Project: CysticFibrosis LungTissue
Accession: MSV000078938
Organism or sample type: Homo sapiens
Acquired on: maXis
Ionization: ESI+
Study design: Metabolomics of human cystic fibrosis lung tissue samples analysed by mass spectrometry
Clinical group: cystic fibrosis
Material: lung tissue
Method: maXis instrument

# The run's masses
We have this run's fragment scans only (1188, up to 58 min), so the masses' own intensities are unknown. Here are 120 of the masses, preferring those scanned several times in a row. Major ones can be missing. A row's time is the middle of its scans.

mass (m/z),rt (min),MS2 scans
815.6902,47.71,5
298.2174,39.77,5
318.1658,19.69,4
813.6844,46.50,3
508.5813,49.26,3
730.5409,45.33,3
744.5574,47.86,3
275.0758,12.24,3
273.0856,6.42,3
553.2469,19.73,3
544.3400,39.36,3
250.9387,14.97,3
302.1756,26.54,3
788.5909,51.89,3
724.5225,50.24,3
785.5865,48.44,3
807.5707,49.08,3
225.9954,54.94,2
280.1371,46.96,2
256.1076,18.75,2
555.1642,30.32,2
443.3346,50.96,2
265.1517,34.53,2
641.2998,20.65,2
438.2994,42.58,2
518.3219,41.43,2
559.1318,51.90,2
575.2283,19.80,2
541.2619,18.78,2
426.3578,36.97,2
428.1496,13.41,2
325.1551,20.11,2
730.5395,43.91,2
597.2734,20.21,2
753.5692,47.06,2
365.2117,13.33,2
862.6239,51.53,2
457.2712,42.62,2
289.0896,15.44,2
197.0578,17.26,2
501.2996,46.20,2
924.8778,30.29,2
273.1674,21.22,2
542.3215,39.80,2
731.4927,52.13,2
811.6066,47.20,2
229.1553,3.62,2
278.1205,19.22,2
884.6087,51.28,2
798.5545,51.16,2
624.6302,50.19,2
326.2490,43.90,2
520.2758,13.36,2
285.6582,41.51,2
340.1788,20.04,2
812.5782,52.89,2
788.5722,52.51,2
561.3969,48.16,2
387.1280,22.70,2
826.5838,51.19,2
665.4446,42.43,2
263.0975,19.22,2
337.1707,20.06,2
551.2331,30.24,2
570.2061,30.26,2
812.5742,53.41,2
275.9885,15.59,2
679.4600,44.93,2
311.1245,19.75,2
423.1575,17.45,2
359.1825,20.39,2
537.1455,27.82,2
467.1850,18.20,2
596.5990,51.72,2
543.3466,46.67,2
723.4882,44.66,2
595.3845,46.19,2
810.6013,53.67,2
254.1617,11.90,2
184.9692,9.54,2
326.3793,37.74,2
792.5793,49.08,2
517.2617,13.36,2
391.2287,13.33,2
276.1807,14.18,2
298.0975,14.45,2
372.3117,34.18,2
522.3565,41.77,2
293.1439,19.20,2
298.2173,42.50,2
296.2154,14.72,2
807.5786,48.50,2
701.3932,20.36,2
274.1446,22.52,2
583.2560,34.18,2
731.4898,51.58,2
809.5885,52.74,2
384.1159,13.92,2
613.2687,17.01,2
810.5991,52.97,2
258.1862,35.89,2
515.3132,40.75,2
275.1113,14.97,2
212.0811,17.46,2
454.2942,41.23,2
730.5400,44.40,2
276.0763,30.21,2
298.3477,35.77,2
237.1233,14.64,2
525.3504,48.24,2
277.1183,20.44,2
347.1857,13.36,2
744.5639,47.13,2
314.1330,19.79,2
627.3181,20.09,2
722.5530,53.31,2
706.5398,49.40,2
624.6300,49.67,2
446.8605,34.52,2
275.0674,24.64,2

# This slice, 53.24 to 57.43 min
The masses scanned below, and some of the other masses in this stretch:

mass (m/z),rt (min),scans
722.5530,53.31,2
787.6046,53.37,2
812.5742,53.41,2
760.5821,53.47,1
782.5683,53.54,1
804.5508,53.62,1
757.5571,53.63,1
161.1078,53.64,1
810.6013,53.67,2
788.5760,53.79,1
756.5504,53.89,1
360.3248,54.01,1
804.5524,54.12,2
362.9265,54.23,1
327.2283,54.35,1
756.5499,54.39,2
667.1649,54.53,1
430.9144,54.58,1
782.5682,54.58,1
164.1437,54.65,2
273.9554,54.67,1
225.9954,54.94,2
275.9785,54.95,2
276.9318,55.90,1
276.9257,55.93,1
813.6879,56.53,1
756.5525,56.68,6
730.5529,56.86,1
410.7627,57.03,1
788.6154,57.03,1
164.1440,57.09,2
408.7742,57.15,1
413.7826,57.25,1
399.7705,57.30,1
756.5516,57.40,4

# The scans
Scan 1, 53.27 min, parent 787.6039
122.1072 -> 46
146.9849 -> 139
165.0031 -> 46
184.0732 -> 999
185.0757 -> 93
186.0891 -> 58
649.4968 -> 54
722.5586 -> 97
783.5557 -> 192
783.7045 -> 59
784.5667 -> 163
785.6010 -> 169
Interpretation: Best ion formula, uncertain: C44H85NO8P+. The selected precursor is its M+1 isotope peak.

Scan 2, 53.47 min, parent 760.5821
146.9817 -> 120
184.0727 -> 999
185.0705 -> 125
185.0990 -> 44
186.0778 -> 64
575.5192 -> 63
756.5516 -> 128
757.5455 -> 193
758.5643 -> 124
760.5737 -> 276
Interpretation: Ion C42H83NO8P+, likely [M+H]+ of C42H82NO8P; structure open. Likely class: Glycerophospholipids.
Assigned peaks:
- 184.0727 = C5H15NO4P+

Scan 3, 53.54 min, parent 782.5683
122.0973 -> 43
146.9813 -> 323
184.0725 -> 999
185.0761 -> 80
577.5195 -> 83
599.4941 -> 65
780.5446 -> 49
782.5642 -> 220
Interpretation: Composition C42H82NNaO8P+; not identified further.
Assigned peaks:
- 782.5642 = C42H82NNaO8P+ precursor
- 146.9813 = C2H5NaO4P+
- 122.0973 = C8H12N+

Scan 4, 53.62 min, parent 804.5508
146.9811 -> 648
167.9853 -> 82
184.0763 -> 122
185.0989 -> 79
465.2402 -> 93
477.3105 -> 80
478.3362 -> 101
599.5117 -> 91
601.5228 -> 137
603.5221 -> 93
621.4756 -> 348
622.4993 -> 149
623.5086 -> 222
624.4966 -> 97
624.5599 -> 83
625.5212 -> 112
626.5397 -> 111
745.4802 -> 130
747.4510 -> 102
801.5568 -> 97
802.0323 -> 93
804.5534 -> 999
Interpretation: Best ion formula, uncertain: C46H79NO8P+.

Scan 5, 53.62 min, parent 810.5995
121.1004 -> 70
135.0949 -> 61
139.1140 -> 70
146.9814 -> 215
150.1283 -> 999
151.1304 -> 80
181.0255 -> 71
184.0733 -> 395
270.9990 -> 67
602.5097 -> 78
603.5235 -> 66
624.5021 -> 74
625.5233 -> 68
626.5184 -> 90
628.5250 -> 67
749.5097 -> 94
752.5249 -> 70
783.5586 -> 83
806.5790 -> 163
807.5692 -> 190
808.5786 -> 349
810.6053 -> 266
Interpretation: Ion C46H85NO8P+, likely [M+H]+ of C46H84NO8P; structure open.
Assigned peaks:
- 810.6053 = C46H85NO8P+ precursor
- 752.5249 = C42H75NO8P+ loss of C4H10
- 624.5021 = C33H71NO7P+
- 270.9990 = C10H8O7P+
- 184.0733 = C5H15NO4P+
- 181.0255 = C5H10O5P+
- 150.1283 = C10H16N+
- 121.1004 = C9H13+

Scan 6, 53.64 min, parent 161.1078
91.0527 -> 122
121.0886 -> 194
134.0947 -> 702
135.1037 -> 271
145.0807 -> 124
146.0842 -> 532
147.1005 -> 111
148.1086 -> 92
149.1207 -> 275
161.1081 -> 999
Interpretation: Best ion formula, uncertain: C10H13N2+.

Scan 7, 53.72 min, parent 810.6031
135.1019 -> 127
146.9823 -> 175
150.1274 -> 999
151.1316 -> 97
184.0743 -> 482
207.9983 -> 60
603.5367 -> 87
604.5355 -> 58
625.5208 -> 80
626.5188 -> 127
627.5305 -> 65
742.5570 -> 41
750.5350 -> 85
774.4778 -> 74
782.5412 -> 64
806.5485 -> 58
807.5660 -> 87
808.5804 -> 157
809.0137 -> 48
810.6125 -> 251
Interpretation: Ion C46H85NO8P+, likely [M+H]+ of C46H84NO8P; structure open. Likely class: Glycerophospholipids.
Assigned peaks:
- 603.5367 = C39H71O4+
- 150.1274 = C10H16N+
- 135.1019 = C6H15O3+

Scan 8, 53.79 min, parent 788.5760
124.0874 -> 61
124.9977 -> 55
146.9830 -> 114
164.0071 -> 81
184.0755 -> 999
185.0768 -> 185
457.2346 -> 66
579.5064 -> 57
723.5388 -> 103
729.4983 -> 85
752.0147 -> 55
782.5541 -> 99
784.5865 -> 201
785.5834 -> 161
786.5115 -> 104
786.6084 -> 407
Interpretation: Best ion formula, uncertain: C43H83NO9P+.

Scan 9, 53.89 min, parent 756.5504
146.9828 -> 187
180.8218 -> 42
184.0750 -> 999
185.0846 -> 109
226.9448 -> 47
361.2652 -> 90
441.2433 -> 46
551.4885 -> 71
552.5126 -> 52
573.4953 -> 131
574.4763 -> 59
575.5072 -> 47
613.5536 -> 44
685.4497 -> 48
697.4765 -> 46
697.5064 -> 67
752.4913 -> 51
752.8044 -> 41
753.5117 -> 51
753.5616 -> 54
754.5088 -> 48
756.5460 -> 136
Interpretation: Ion C42H79NO8P+, likely [M+H]+ of C42H78NO8P; structure open.
Assigned peaks:
- 756.5460 = C42H79NO8P+ precursor
- 697.4765 = C39H70O8P+ loss of C3H9N
- 575.5072 = C37H67O4+
- 552.5126 = C38H66NO+
- 441.2433 = C23H38O6P+
- 146.9828 = C4H4O4P+

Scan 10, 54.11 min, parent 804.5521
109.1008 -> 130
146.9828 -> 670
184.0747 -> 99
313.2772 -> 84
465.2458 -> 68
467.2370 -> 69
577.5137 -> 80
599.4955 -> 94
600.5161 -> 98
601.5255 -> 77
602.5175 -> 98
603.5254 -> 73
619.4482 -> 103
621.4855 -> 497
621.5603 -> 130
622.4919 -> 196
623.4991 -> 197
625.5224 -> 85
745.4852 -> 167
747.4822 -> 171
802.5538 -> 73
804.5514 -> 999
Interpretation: Best ion formula, uncertain: C44H80NNaO8P+.
Assigned peaks:
- 804.5514 = C44H80NNaO8P+ precursor
- 745.4852 = C41H71NaO8P+ loss of C3H9N

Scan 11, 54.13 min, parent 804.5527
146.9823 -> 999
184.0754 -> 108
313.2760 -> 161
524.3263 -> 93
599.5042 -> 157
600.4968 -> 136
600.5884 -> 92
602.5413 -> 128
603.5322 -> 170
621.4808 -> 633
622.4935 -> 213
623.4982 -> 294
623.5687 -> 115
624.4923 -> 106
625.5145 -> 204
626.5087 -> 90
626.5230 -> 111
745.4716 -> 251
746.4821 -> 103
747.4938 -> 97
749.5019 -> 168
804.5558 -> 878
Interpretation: Ion C44H80NNaO8P+, likely [M+Na]+ of C44H80NO8P; structure open.
Assigned peaks:
- 804.5558 = C44H80NNaO8P+ precursor
- 749.5019 = C41H75NaO8P+ loss of C3H5N
- 747.4938 = C41H73NaO8P+ loss of C3H7N
- 746.4821 = C40H70NNaO8P+ loss of C4H10
- 745.4716 = C41H71NaO8P+ loss of C3H9N
- 313.2760 = C19H37O3+
- 146.9823 = C2H5NaO4P+

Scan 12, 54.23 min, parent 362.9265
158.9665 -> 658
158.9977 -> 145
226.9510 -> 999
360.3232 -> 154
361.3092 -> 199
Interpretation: Reads as salt cluster ion. This scan alone may not settle the call.

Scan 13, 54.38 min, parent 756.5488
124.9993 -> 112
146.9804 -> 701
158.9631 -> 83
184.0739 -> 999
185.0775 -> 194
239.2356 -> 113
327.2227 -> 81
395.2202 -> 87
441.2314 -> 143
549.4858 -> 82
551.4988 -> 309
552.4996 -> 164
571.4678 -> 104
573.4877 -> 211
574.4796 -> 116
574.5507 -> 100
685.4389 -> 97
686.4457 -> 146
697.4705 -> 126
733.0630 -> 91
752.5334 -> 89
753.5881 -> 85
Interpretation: Tentatively the lipid PC 34:3 (C42H78NO8P, [M+H]+).
Assigned peaks:
- 573.4877 = C37H65O4+
- 571.4678 = C37H63O4+
- 552.4996 = C34H66NO4+
- 239.2356 = C16H31O+
- 124.9993 = C2H6O4P+

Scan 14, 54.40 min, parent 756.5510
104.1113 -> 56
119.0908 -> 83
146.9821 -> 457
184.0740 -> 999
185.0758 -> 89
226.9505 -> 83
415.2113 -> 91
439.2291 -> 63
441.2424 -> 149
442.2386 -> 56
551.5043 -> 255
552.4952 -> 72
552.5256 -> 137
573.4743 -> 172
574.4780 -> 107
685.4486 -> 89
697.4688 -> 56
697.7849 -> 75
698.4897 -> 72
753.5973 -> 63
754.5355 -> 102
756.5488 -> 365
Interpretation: Tentatively the lipid PC 34:3 (C42H79NO8P, [M]+).
Assigned peaks:
- 756.5488 = C42H79NO8P+ precursor
- 551.5043 = C35H67O4+
- 442.2386 = C22H37NO6P+
- 441.2424 = C23H38O6P+

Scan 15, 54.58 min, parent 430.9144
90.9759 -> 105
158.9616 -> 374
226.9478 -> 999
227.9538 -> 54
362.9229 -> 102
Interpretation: Reads as salt cluster ion.

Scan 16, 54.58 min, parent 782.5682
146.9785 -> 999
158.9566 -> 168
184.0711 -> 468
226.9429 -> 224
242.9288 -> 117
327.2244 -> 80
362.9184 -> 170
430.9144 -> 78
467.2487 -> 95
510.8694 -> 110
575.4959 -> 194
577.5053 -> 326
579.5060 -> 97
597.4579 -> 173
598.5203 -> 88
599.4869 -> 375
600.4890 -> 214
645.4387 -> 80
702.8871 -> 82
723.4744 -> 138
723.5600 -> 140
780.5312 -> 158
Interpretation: Best ion formula, uncertain: C42H82NNaO8P+.

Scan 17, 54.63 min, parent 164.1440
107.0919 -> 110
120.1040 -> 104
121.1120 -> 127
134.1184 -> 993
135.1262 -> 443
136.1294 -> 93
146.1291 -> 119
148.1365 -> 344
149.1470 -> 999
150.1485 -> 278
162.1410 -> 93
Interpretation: Composition C11H18N+; not identified further. This scan alone may not settle the call. Much of the strong signal is not assigned to this ion.

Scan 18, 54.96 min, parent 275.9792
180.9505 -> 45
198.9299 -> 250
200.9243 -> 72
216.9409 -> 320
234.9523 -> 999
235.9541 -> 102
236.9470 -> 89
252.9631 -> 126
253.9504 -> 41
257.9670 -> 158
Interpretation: Reads as inorganic or metal-containing ion.

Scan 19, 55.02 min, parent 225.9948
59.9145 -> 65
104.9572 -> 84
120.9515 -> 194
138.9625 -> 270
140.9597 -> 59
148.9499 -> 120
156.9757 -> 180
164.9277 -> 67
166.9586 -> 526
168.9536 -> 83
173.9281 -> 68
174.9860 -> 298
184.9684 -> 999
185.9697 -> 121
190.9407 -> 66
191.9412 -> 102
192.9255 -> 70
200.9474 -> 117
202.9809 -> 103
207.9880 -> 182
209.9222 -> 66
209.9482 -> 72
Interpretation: Reads as inorganic or metal-containing ion.

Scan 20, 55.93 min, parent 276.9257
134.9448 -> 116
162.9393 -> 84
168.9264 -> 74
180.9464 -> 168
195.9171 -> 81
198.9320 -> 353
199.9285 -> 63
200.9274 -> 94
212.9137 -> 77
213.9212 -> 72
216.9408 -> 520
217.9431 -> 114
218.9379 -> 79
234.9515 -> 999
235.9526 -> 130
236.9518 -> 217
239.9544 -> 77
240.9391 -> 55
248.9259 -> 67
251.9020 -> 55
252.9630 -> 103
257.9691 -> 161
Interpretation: Reads as inorganic or metal-containing ion.

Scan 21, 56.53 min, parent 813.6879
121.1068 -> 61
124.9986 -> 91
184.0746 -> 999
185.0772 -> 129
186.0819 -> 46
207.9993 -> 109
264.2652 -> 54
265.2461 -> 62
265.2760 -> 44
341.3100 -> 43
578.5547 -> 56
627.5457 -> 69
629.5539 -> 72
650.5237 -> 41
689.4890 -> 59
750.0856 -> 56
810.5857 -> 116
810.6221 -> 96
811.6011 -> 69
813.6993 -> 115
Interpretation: Ion C47H94N2O6P+, likely [M+H]+ of C47H93N2O6P; structure open.
Assigned peaks:
- 627.5457 = C38H76O4P+
- 578.5547 = C37H72NO3+
- 207.9993 = C5H7NO6P+

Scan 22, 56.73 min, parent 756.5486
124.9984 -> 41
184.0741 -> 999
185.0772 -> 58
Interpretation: Ion C42H79NO8P+, likely [M+H]+ of C42H78NO8P; structure open. Likely class: Glycerophospholipids. This scan alone may not settle the call.
Assigned peaks:
- 124.9984 = C2H6O4P+

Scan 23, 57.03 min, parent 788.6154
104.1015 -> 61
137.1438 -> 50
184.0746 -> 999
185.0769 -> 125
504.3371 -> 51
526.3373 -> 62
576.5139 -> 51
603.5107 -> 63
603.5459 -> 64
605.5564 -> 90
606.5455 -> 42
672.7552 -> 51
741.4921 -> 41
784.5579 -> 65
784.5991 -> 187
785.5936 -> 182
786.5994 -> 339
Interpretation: Ion C44H87NO8P+, likely [M+H]+ of C44H86NO8P; structure open. Likely class: Glycerophospholipids.
Assigned peaks:
- 606.5455 = C38H72NO4+
- 605.5564 = C39H73O4+
- 603.5107 = C35H72O5P+

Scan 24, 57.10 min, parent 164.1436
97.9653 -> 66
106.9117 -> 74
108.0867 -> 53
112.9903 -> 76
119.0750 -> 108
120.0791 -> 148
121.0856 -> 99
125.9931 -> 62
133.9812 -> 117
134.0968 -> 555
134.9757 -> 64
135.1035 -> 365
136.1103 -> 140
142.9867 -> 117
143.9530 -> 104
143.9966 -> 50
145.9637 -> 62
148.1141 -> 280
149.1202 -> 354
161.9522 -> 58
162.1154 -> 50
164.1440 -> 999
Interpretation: Ion C11H18N+, likely [M+H]+ of C11H17N; structure open. This scan alone may not settle the call.
Assigned peaks:
- 164.1440 = C11H18N+ precursor
- 148.1141 = C10H14N+ loss of CH4
- 134.0968 = C9H12N+ loss of C2H6
- 120.0791 = C8H10N+ loss of C3H8

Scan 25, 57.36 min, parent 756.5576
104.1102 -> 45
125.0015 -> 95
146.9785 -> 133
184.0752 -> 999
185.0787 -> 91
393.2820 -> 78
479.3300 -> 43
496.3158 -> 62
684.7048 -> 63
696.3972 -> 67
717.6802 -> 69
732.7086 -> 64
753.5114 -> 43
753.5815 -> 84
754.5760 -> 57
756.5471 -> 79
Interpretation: Ion C42H79NO8P+, likely [M+H]+ of C42H78NO8P; structure open.
Assigned peaks:
- 756.5471 = C42H79NO8P+ precursor
- 496.3158 = C27H47NO5P+
- 479.3300 = C28H48O4P+
- 125.0015 = C2H6O4P+

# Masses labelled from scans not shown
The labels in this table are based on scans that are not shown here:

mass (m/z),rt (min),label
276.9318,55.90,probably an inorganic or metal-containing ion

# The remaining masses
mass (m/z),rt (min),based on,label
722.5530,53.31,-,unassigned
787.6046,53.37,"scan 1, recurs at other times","perhaps an isotope peak of C44H85NO8P+ (perhaps background, or a peak's tail)"
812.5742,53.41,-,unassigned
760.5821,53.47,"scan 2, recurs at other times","probably C42H82NO8P [M+H]+ (perhaps background, or a peak's tail)"
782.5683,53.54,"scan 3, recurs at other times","C42H82NNaO8P+ (perhaps background, or a peak's tail)"
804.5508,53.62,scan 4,tentatively C46H79NO8P+
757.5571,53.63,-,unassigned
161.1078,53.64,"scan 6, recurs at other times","tentatively C10H13N2+ (perhaps background, or a peak's tail)"
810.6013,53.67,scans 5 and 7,probably C46H84NO8P [M+H]+
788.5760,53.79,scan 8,tentatively C43H83NO9P+
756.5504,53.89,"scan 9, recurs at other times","probably C42H78NO8P [M+H]+ (perhaps background, or a peak's tail)"
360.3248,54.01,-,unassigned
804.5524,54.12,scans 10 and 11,probably C44H80NO8P [M+Na]+
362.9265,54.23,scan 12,probably a salt cluster ion
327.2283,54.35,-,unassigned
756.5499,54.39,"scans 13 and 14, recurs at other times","tentatively PC 34:3, C42H78NO8P [M+H]+ (perhaps background, or a peak's tail)"
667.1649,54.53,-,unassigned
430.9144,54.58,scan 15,probably a salt cluster ion
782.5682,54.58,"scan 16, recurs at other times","tentatively C42H82NNaO8P+ (perhaps background, or a peak's tail)"
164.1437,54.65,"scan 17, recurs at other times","probably C11H18N+ (the spectrum may be mixed) (perhaps background, or a peak's tail)"
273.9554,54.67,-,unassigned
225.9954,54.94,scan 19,probably an inorganic or metal-containing ion
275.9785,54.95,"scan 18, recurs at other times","probably an inorganic or metal-containing ion (perhaps background, or a peak's tail)"
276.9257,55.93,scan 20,probably an inorganic or metal-containing ion
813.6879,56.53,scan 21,probably C47H93N2O6P [M+H]+
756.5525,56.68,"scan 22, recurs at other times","probably C42H78NO8P [M+H]+ (perhaps background, or a peak's tail)"
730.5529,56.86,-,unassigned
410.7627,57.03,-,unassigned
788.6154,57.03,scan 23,probably C44H86NO8P [M+H]+
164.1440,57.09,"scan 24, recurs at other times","probably C11H17N [M+H]+ (perhaps background, or a peak's tail)"
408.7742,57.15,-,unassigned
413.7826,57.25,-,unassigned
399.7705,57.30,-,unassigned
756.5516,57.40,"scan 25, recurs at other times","probably C42H78NO8P [M+H]+ (perhaps background, or a peak's tail)"